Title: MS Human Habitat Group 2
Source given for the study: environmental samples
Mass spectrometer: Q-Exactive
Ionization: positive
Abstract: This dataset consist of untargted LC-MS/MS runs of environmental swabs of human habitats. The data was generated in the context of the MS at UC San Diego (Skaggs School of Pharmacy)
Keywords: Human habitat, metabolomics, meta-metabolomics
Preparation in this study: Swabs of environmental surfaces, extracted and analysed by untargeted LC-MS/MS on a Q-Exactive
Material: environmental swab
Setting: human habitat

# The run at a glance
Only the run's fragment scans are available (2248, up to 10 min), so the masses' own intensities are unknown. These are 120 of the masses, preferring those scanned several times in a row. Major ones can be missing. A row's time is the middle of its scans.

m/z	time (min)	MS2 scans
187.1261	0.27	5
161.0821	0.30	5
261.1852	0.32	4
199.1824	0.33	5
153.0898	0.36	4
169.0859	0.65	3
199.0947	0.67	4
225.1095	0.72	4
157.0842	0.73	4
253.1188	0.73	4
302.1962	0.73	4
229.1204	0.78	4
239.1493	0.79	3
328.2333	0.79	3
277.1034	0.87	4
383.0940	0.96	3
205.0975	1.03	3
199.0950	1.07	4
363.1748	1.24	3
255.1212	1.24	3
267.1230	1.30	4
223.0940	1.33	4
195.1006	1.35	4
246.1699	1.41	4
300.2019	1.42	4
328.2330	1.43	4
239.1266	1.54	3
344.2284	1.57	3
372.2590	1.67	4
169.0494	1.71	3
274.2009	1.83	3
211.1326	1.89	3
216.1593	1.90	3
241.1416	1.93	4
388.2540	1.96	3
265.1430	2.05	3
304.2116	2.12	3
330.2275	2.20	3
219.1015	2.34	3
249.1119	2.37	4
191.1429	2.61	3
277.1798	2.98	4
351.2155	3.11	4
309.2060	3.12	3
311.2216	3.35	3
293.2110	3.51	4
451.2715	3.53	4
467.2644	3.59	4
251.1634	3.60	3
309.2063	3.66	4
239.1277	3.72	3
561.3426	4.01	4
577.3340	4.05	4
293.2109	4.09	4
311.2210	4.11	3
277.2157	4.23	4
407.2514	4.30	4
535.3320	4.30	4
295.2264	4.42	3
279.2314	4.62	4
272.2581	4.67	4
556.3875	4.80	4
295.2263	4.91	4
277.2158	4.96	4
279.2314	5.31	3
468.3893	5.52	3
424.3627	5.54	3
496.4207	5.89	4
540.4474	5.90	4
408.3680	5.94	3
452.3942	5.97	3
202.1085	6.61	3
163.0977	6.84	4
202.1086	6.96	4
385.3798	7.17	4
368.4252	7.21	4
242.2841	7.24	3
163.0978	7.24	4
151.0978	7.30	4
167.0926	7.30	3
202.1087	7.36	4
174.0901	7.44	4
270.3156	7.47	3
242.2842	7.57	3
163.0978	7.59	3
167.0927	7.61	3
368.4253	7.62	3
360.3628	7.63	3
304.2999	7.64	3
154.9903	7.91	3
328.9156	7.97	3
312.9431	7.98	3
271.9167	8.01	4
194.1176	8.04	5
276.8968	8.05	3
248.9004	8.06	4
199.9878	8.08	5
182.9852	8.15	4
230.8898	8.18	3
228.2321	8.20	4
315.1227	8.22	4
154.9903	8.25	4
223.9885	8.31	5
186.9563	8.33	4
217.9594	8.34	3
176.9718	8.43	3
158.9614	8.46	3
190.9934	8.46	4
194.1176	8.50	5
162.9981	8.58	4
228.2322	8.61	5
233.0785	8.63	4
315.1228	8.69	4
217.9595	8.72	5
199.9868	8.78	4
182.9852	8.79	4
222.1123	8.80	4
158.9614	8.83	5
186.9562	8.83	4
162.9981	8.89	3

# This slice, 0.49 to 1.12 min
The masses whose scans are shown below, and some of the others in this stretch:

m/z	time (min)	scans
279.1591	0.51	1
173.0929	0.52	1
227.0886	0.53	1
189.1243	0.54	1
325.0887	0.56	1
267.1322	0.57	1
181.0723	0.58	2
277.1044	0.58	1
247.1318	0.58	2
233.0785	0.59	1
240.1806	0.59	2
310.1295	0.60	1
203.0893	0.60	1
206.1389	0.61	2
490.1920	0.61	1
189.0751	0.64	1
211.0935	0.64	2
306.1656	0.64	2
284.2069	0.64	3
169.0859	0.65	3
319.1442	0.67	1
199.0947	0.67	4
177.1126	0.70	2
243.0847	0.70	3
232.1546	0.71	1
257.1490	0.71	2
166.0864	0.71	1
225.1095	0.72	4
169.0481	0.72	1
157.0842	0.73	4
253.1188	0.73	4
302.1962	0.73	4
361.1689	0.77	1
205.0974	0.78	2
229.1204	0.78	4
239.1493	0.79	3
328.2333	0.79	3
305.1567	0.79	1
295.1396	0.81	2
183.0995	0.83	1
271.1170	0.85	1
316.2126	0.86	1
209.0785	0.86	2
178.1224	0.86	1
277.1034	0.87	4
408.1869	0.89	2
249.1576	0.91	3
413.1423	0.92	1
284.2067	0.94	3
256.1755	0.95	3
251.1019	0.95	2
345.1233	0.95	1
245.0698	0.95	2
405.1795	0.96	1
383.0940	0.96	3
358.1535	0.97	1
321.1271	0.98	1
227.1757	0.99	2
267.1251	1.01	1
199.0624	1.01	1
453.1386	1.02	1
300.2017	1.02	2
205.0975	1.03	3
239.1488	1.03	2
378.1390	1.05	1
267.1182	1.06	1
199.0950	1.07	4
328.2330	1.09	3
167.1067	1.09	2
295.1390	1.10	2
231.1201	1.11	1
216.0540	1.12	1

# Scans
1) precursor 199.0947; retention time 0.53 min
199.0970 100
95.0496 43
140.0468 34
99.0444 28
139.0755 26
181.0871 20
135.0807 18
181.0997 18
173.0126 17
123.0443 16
By mass alone: 123.0443 C7H7O2+.

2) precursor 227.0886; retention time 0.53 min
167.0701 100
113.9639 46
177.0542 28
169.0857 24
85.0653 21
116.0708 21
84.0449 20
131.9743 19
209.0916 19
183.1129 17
Likely formula C11H14O5 ([M+H]+, ion C11H15O5+).

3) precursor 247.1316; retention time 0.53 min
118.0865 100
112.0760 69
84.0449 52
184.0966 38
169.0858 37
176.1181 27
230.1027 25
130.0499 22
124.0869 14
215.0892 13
Mass differences fit C6H6 to 169.0858. By mass alone: 124.0869 C6H10N3+, 112.0760 C6H10NO+, 84.0449 C4H6NO+.

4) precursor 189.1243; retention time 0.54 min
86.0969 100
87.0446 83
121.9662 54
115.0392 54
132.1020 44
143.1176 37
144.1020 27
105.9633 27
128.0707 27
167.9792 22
Likely formula C8H16N2O3 ([M+H]+, ion C8H17N2O3+). Class: Carboxylic acids and derivatives.
Peak formulas, by exact mass:
  144.1020: C7H14NO2+
  143.1176: C7H15N2O+
  132.1020: C6H14NO2+
  128.0707: C6H10NO2+
  115.0392: C5H7O3+
  87.0446: C4H7O2+
  86.0969: C5H12N+

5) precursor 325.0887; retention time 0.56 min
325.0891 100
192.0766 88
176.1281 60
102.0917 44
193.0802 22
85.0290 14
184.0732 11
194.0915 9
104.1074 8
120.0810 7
Ion formula probably C13H18NaO8+. A better scan would help confirm this.

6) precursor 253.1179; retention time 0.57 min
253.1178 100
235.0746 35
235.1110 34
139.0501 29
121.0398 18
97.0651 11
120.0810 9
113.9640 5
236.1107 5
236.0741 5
Ion formula C12H17N2O4+; adduct and structure open. A better scan would help confirm this.

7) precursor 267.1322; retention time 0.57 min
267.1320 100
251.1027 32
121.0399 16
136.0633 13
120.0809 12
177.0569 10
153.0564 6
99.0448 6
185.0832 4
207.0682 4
By mass alone: 120.0809 C8H10N+, 99.0448 C5H7O2+.

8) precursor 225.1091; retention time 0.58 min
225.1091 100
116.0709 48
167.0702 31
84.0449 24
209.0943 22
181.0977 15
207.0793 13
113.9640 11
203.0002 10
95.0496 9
Ion formula probably C10H18NaO4+. A better scan would help confirm this.

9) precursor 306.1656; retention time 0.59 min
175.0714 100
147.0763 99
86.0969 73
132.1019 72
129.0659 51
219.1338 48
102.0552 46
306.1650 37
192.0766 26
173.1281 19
Likely formula C12H23N3O6 ([M+H]+, ion C12H24N3O6+).
Peak formulas, by exact mass:
  306.1650: C12H24N3O6+ (precursor)
  219.1338: C9H19N2O4+
  192.0766: C9H10N3O2+
  175.0714: C6H11N2O4+
  173.1281: C8H17N2O2+
  147.0763: C5H11N2O3+
  132.1019: C6H14NO2+
  129.0659: C5H9N2O2+
  102.0552: C4H8NO2+
  86.0969: C5H12N+
Chance of each structure for C12H23N3O6 [M+H]+:
  0.49 Ser-Ser-Leu, CC(C)CC(NC(=O)C(CO)NC(=O)C(N)CO)C(=O)O
  0.10 Ser-Ser-Ile, CCC(C)C(NC(=O)C(CO)NC(=O)C(N)CO)C(=O)O
  0.41 none of these

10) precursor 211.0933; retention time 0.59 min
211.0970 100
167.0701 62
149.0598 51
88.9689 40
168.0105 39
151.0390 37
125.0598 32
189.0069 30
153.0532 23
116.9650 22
Unknown.

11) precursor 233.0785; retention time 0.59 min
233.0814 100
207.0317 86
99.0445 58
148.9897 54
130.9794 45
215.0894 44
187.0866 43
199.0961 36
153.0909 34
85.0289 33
By mass alone: 99.0445 C5H7O2+, 85.0289 C4H5O2+.

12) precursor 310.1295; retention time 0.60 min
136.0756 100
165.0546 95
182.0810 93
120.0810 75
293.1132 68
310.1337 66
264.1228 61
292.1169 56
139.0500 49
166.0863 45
By mass alone: 120.0810 C8H10N+.

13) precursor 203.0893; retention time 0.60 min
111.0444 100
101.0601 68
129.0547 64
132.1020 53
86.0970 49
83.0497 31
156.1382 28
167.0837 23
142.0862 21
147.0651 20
By mass alone: 129.0547 C6H9O3+.

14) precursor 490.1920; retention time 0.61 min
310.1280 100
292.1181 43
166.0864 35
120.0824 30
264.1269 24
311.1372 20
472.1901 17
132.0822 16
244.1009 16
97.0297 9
Likely formula C21H31NO12 ([M+H]+, ion C21H32NO12+). A better scan would help confirm this.
Peak formulas, by exact mass:
  311.1372: C15H21NO6+•
  310.1280: C15H20NO6+
  292.1181: C15H18NO5+
  166.0864: C9H12NO2+
Chance of each structure for C21H31NO12 [M+H]+:
  0.15 O=C(O)C(Cc1ccccc1)NCC1(O)OCC(O)C(OC2OC(CO)C(O)C(O)C2O)C1O
  0.04 O=C(O)C(Cc1ccccc1)NCC1(O)OC(CO)C(OC2OC(CO)C(O)C(O)C2O)C1O (in silico)
  0.81 none of these

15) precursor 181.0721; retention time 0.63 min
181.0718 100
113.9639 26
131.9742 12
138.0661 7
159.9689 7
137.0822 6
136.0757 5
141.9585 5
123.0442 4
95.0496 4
Ion formula probably C7H9N4O2+.

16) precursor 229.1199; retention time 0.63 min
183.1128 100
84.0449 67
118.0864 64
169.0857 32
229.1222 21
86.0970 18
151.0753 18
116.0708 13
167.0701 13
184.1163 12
By mass alone: 118.0864 C5H12NO2+, 116.0708 C5H10NO2+, 86.0970 C5H12N+, 84.0449 C4H6NO+.

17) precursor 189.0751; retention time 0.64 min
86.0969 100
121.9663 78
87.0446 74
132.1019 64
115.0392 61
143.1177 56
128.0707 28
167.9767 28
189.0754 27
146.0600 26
By mass alone: 128.0707 C6H10NO2+, 115.0392 C5H7O3+, 87.0446 C4H7O2+.

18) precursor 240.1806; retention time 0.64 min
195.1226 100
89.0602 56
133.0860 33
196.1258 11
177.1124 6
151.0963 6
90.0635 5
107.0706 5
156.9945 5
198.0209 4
[M+NH4]+ of C10H22O5, probably 3,6,9,12-Tetraoxatetradecan-1-ol, CCOCCOCCOCCOCCO.
Peak formulas, by exact mass:
  195.1226: C8H19O5+
  177.1124: C8H17O4+
  151.0963: C6H15O4+
  107.0706: C4H11O3+
  89.0602: C4H9O2+
Chance of each structure for C10H22O5 [M+NH4]+:
  0.72 3,6,9,12-Tetraoxatetradecan-1-ol, CCOCCOCCOCCOCCO
  0.28 none of these

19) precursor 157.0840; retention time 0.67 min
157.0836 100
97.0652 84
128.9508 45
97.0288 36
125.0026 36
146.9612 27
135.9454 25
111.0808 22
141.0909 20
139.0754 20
Ion formula probably C6H14NaO3+. The call may need more than this one scan.

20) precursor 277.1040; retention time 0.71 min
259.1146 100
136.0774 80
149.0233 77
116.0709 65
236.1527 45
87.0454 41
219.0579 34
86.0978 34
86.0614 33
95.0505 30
By mass alone: 116.0709 C5H10NO2+.

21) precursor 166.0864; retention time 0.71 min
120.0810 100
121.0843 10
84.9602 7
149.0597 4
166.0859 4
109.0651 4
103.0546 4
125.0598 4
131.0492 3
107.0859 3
Tentative: Phenylalanine (C9H11NO2, [M+H]+), NC(Cc1ccccc1)C(=O)O, or a close isomer.
Peak formulas, by exact mass:
  166.0859: C9H12NO2+ (precursor)
  149.0597: C9H9O2+
  131.0492: C9H7O+
  120.0810: C8H10N+
  103.0546: C8H7+

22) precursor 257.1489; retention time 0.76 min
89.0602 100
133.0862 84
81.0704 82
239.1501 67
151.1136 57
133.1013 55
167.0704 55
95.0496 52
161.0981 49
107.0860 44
By mass alone: 107.0860 C8H11+, 95.0496 C6H7O+, 89.0602 C4H9O2+, 81.0704 C6H9+. Candidate ion formulas, none certain: C12H21N2O4+, score 0.22.

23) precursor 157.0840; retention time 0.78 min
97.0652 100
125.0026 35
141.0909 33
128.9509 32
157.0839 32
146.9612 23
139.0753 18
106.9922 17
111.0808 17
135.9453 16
Ion formula probably C6H14NaO3+. The call may need more than this one scan.

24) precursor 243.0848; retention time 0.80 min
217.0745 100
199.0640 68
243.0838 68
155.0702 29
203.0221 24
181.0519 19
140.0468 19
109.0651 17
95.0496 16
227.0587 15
By mass alone: 109.0651 C7H9O+, 95.0496 C6H7O+.

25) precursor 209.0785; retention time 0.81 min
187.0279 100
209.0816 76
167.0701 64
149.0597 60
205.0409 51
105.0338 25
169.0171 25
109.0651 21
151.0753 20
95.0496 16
By mass alone: 109.0651 C7H9O+, 95.0496 C6H7O+.

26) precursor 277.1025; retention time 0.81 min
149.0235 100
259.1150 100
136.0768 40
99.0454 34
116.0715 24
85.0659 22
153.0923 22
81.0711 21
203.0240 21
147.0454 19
By mass alone: 116.0715 C5H10NO2+.

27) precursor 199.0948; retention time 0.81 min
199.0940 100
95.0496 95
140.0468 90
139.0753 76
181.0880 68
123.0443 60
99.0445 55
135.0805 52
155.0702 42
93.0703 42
By mass alone: 123.0443 C7H7O2+.

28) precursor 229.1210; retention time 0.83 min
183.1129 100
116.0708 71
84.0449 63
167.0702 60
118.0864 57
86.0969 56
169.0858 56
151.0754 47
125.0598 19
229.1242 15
Mass differences fit C6H6 to 151.0754. By mass alone: 125.0598 C7H9O2+, 86.0969 C5H12N+.

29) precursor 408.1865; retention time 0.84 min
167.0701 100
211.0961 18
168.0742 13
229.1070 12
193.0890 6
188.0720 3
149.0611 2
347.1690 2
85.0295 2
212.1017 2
Tentatively COc1cc(CC(O)CO)cc(OC)c1OC1OC(CO)C(O)C(O)C1O or a related isomer (C17H26O10, [M+NH4]+).
Peak formulas, by exact mass:
  229.1070: C11H17O5+
  211.0961: C11H15O4+
  167.0701: C9H11O3+

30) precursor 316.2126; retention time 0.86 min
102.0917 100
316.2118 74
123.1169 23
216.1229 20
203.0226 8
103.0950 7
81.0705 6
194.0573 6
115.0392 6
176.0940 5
Likely formula C16H29NO5 ([M+H]+, ion C16H30NO5+).
Peak formulas, by exact mass:
  316.2118: C16H30NO5+ (precursor)
  216.1229: C10H18NO4+
  123.1169: C9H15+
  115.0392: C5H7O3+
  102.0917: C5H12NO+
  81.0705: C6H9+
Chance of each structure for C16H29NO5 [M+H]+:
  0.38 COC(=O)CCC(=O)OCCN1C(C)(C)CC(O)CC1(C)C
  0.06 C=C(CC(=O)OC)OOCCN1C(C)(C)CC(O)CC1(C)C
  0.56 none of these

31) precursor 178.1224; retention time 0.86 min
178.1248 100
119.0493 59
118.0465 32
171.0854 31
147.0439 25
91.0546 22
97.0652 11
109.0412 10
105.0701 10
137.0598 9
Mass differences fit C3H9N to 119.0493. By mass alone: 105.0701 C8H9+, 97.0652 C6H9O+, 91.0546 C7H7+.

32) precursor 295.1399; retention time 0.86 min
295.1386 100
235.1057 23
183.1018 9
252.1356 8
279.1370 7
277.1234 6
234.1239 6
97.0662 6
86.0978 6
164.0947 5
Mass differences fit HNCO to 252.1356.

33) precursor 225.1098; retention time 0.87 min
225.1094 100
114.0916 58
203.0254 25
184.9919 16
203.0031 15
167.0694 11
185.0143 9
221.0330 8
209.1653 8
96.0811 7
Ion formula probably C10H18NaO4+. A better scan would help confirm this.

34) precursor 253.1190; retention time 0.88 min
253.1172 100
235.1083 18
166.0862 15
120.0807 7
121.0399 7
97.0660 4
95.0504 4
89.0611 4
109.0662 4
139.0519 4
Likely Ser-phe, NC(CO)C(=O)NC(Cc1ccccc1)C(=O)O or a close isomer (C12H16N2O4, [M+H]+). Class: Carboxylic acids and derivatives. A better scan would help confirm this.
Peak formulas, by exact mass:
  253.1172: C12H17N2O4+ (precursor)
  235.1083: C12H15N2O3+
  166.0862: C9H12NO2+
  121.0399: C6H5N2O+
  120.0807: C8H10N+

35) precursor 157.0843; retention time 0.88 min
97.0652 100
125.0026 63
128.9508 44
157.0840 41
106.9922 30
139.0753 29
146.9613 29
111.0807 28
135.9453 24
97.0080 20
Ion formula probably C6H14NaO3+. The call may need more than this one scan. Some main peaks are unassigned, so the spectrum may be mixed.

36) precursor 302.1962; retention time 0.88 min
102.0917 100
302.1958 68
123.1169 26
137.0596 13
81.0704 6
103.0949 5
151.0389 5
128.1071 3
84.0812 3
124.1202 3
[M+H]+ of C15H27NO5; best candidate, uncertain: CC1(C)CC(OC(=O)CCC(=O)O)CC(C)(C)N1CCO.
Peak formulas, by exact mass:
  302.1958: C15H28NO5+ (precursor)
  151.0389: C8H7O3+
  137.0596: C8H9O2+
  123.1169: C9H15+
  102.0917: C5H12NO+
  81.0704: C6H9+
Chance of each structure for C15H27NO5 [M+H]+:
  0.65 CC1(C)CC(OC(=O)CCC(=O)O)CC(C)(C)N1CCO
  0.05 CC1(C)CC(O)CC(C)(C)N1CCOC(=O)CCC(=O)O
  0.04 CCON1C(C)(C)CC(OC(=O)CCC(=O)O)CC1(C)C
  0.03 CC(O)N1C(C)(C)CC(OC(=O)CCC(=O)O)CC1(C)C
  0.23 none of these

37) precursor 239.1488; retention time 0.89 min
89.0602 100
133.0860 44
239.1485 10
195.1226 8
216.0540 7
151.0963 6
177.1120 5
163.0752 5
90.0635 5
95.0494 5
[M+H]+ of C10H22O6; best candidate, uncertain: pentaethylene glycol, OCCOCCOCCOCCOCCO.
Peak formulas, by exact mass:
  239.1485: C10H23O6+ (precursor)
  195.1226: C8H19O5+
  177.1120: C8H17O4+
  151.0963: C6H15O4+
  95.0494: C6H7O+
  89.0602: C4H9O2+
Chance of each structure for C10H22O6 [M+H]+:
  0.52 pentaethylene glycol, OCCOCCOCCOCCOCCO
  0.48 none of these

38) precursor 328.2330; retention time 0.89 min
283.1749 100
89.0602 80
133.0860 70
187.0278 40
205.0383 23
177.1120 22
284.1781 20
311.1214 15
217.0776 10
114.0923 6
Likely formula C14H30O7 ([M+NH4]+, ion C14H34NO7+). A better scan would help confirm this.
Peak formulas, by exact mass:
  283.1749: C12H27O7+
  177.1120: C8H17O4+
  89.0602: C4H9O2+
Chance of each structure for C14H30O7 [M+NH4]+:
  0.10 CCOCCOCCOCCOCCOCCOCCO
  0.90 none of these

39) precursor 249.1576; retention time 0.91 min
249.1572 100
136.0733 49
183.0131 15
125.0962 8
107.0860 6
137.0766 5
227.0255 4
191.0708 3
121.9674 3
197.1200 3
Ion formula probably C12H22N2NaO2+.
Peak formulas, by exact mass:
  249.1572: C12H22N2NaO2+ (precursor)
  136.0733: C6H11NNaO+
  107.0860: C8H11+

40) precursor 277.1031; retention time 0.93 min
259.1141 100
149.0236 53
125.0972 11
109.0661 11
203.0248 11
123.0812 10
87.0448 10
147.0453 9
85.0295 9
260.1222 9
By mass alone: 87.0448 C4H7O2+.

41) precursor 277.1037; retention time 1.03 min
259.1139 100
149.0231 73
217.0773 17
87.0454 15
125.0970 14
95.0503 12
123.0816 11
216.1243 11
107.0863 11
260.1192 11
By mass alone: 107.0863 C8H11+.

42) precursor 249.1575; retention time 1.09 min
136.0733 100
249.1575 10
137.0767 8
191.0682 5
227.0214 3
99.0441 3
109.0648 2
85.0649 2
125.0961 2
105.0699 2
Ion formula C12H22N2NaO2+; adduct and structure open.
Peak formulas, by exact mass:
  249.1575: C12H22N2NaO2+ (precursor)
  136.0733: C6H11NNaO+

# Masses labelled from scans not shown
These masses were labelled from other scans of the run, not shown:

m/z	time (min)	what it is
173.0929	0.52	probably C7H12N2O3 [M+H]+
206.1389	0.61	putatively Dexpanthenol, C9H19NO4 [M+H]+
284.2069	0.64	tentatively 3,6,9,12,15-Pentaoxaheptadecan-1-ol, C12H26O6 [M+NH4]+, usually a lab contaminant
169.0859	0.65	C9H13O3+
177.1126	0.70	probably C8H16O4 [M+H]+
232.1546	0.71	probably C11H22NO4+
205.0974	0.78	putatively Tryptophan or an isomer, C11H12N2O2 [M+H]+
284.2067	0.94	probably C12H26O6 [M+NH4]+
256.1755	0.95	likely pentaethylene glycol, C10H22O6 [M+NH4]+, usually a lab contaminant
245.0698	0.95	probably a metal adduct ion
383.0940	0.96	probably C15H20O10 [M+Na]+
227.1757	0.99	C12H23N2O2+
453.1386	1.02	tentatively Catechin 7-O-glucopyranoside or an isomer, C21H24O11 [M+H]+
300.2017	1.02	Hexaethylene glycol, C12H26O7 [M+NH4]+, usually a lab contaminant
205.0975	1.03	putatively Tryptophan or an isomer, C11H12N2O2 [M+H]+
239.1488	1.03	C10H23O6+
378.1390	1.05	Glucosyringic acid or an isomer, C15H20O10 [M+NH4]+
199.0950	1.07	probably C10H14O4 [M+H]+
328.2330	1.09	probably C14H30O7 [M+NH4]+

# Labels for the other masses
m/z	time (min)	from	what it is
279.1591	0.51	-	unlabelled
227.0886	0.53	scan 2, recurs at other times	probably C11H14O5 [M+H]+ (perhaps background, or a peak's tail)
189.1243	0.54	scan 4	probably C8H16N2O3 [M+H]+
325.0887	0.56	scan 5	tentatively C13H18NaO8+
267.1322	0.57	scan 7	unlabelled
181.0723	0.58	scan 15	tentatively C7H9N4O2+
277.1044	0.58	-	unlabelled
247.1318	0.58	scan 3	unlabelled
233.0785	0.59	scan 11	unlabelled
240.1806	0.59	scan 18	likely 3,6,9,12-Tetraoxatetradecan-1-ol, C10H22O5 [M+NH4]+, usually a lab contaminant
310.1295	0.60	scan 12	unlabelled
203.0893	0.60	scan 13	unlabelled
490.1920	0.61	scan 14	probably C21H31NO12 [M+H]+
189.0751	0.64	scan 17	unlabelled
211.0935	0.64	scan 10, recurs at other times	unlabelled (perhaps background, or a peak's tail)
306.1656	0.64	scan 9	probably C12H23N3O6 [M+H]+
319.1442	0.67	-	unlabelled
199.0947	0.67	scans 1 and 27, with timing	probably [M+Na]+ of the molecule that gives 177.1126 (C8H16O4)
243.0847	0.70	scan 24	unlabelled
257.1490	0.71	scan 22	unlabelled
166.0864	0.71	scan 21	tentatively Phenylalanine or an isomer, C9H11NO2 [M+H]+
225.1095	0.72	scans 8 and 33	tentatively C10H18NaO4+
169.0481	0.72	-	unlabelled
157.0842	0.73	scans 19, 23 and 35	tentatively C6H14NaO3+
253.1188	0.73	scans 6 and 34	likely Ser-phe or an isomer, C12H16N2O4 [M+H]+
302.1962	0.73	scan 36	tentatively CC1(C)CC(OC(=O)CCC(=O)O)CC(C)(C)N1CCO, C15H27NO5 [M+H]+, usually a lab contaminant
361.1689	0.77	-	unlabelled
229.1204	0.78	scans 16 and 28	unlabelled
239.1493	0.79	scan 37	tentatively pentaethylene glycol, C10H22O6 [M+H]+, usually a lab contaminant
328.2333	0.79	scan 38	probably C14H30O7 [M+NH4]+
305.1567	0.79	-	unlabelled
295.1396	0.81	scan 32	unlabelled
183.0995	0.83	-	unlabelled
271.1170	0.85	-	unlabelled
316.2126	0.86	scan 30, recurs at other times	probably C16H29NO5 [M+H]+ (perhaps background, or a peak's tail)
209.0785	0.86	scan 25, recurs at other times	unlabelled (perhaps background, or a peak's tail)
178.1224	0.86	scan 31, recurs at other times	unlabelled (perhaps background, or a peak's tail)
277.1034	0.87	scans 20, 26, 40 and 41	unlabelled
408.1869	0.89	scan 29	tentatively COc1cc(CC(O)CO)cc(OC)c1OC1OC(CO)C(O)C(O)C1O or an isomer, C17H26O10 [M+NH4]+
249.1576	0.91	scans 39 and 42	tentatively C12H22N2NaO2+
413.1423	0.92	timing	probably [M+Na]+ of the molecule that gives 408.1869 (tentatively COc1cc(CC(O)CO)cc(OC)c1OC1OC(CO)C(O)C(O)C1O or an isomer)
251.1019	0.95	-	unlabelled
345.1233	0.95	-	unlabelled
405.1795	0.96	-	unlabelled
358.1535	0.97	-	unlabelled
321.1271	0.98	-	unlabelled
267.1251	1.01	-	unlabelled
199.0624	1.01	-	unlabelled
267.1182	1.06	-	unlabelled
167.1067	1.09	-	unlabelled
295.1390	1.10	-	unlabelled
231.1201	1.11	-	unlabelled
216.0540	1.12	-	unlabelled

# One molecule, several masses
- At 0.70 min, 2 masses probably come from one molecule, C8H16O4: 177.1126 [M+H]+ and 199.0947 [M+Na]+.
- At 0.89 min, 2 masses probably come from one molecule, tentatively COc1cc(CC(O)CO)cc(OC)c1OC1OC(CO)C(O)C(O)C1O or an isomer (C17H26O10): 408.1869 [M+NH4]+ and 413.1423 [M+Na]+.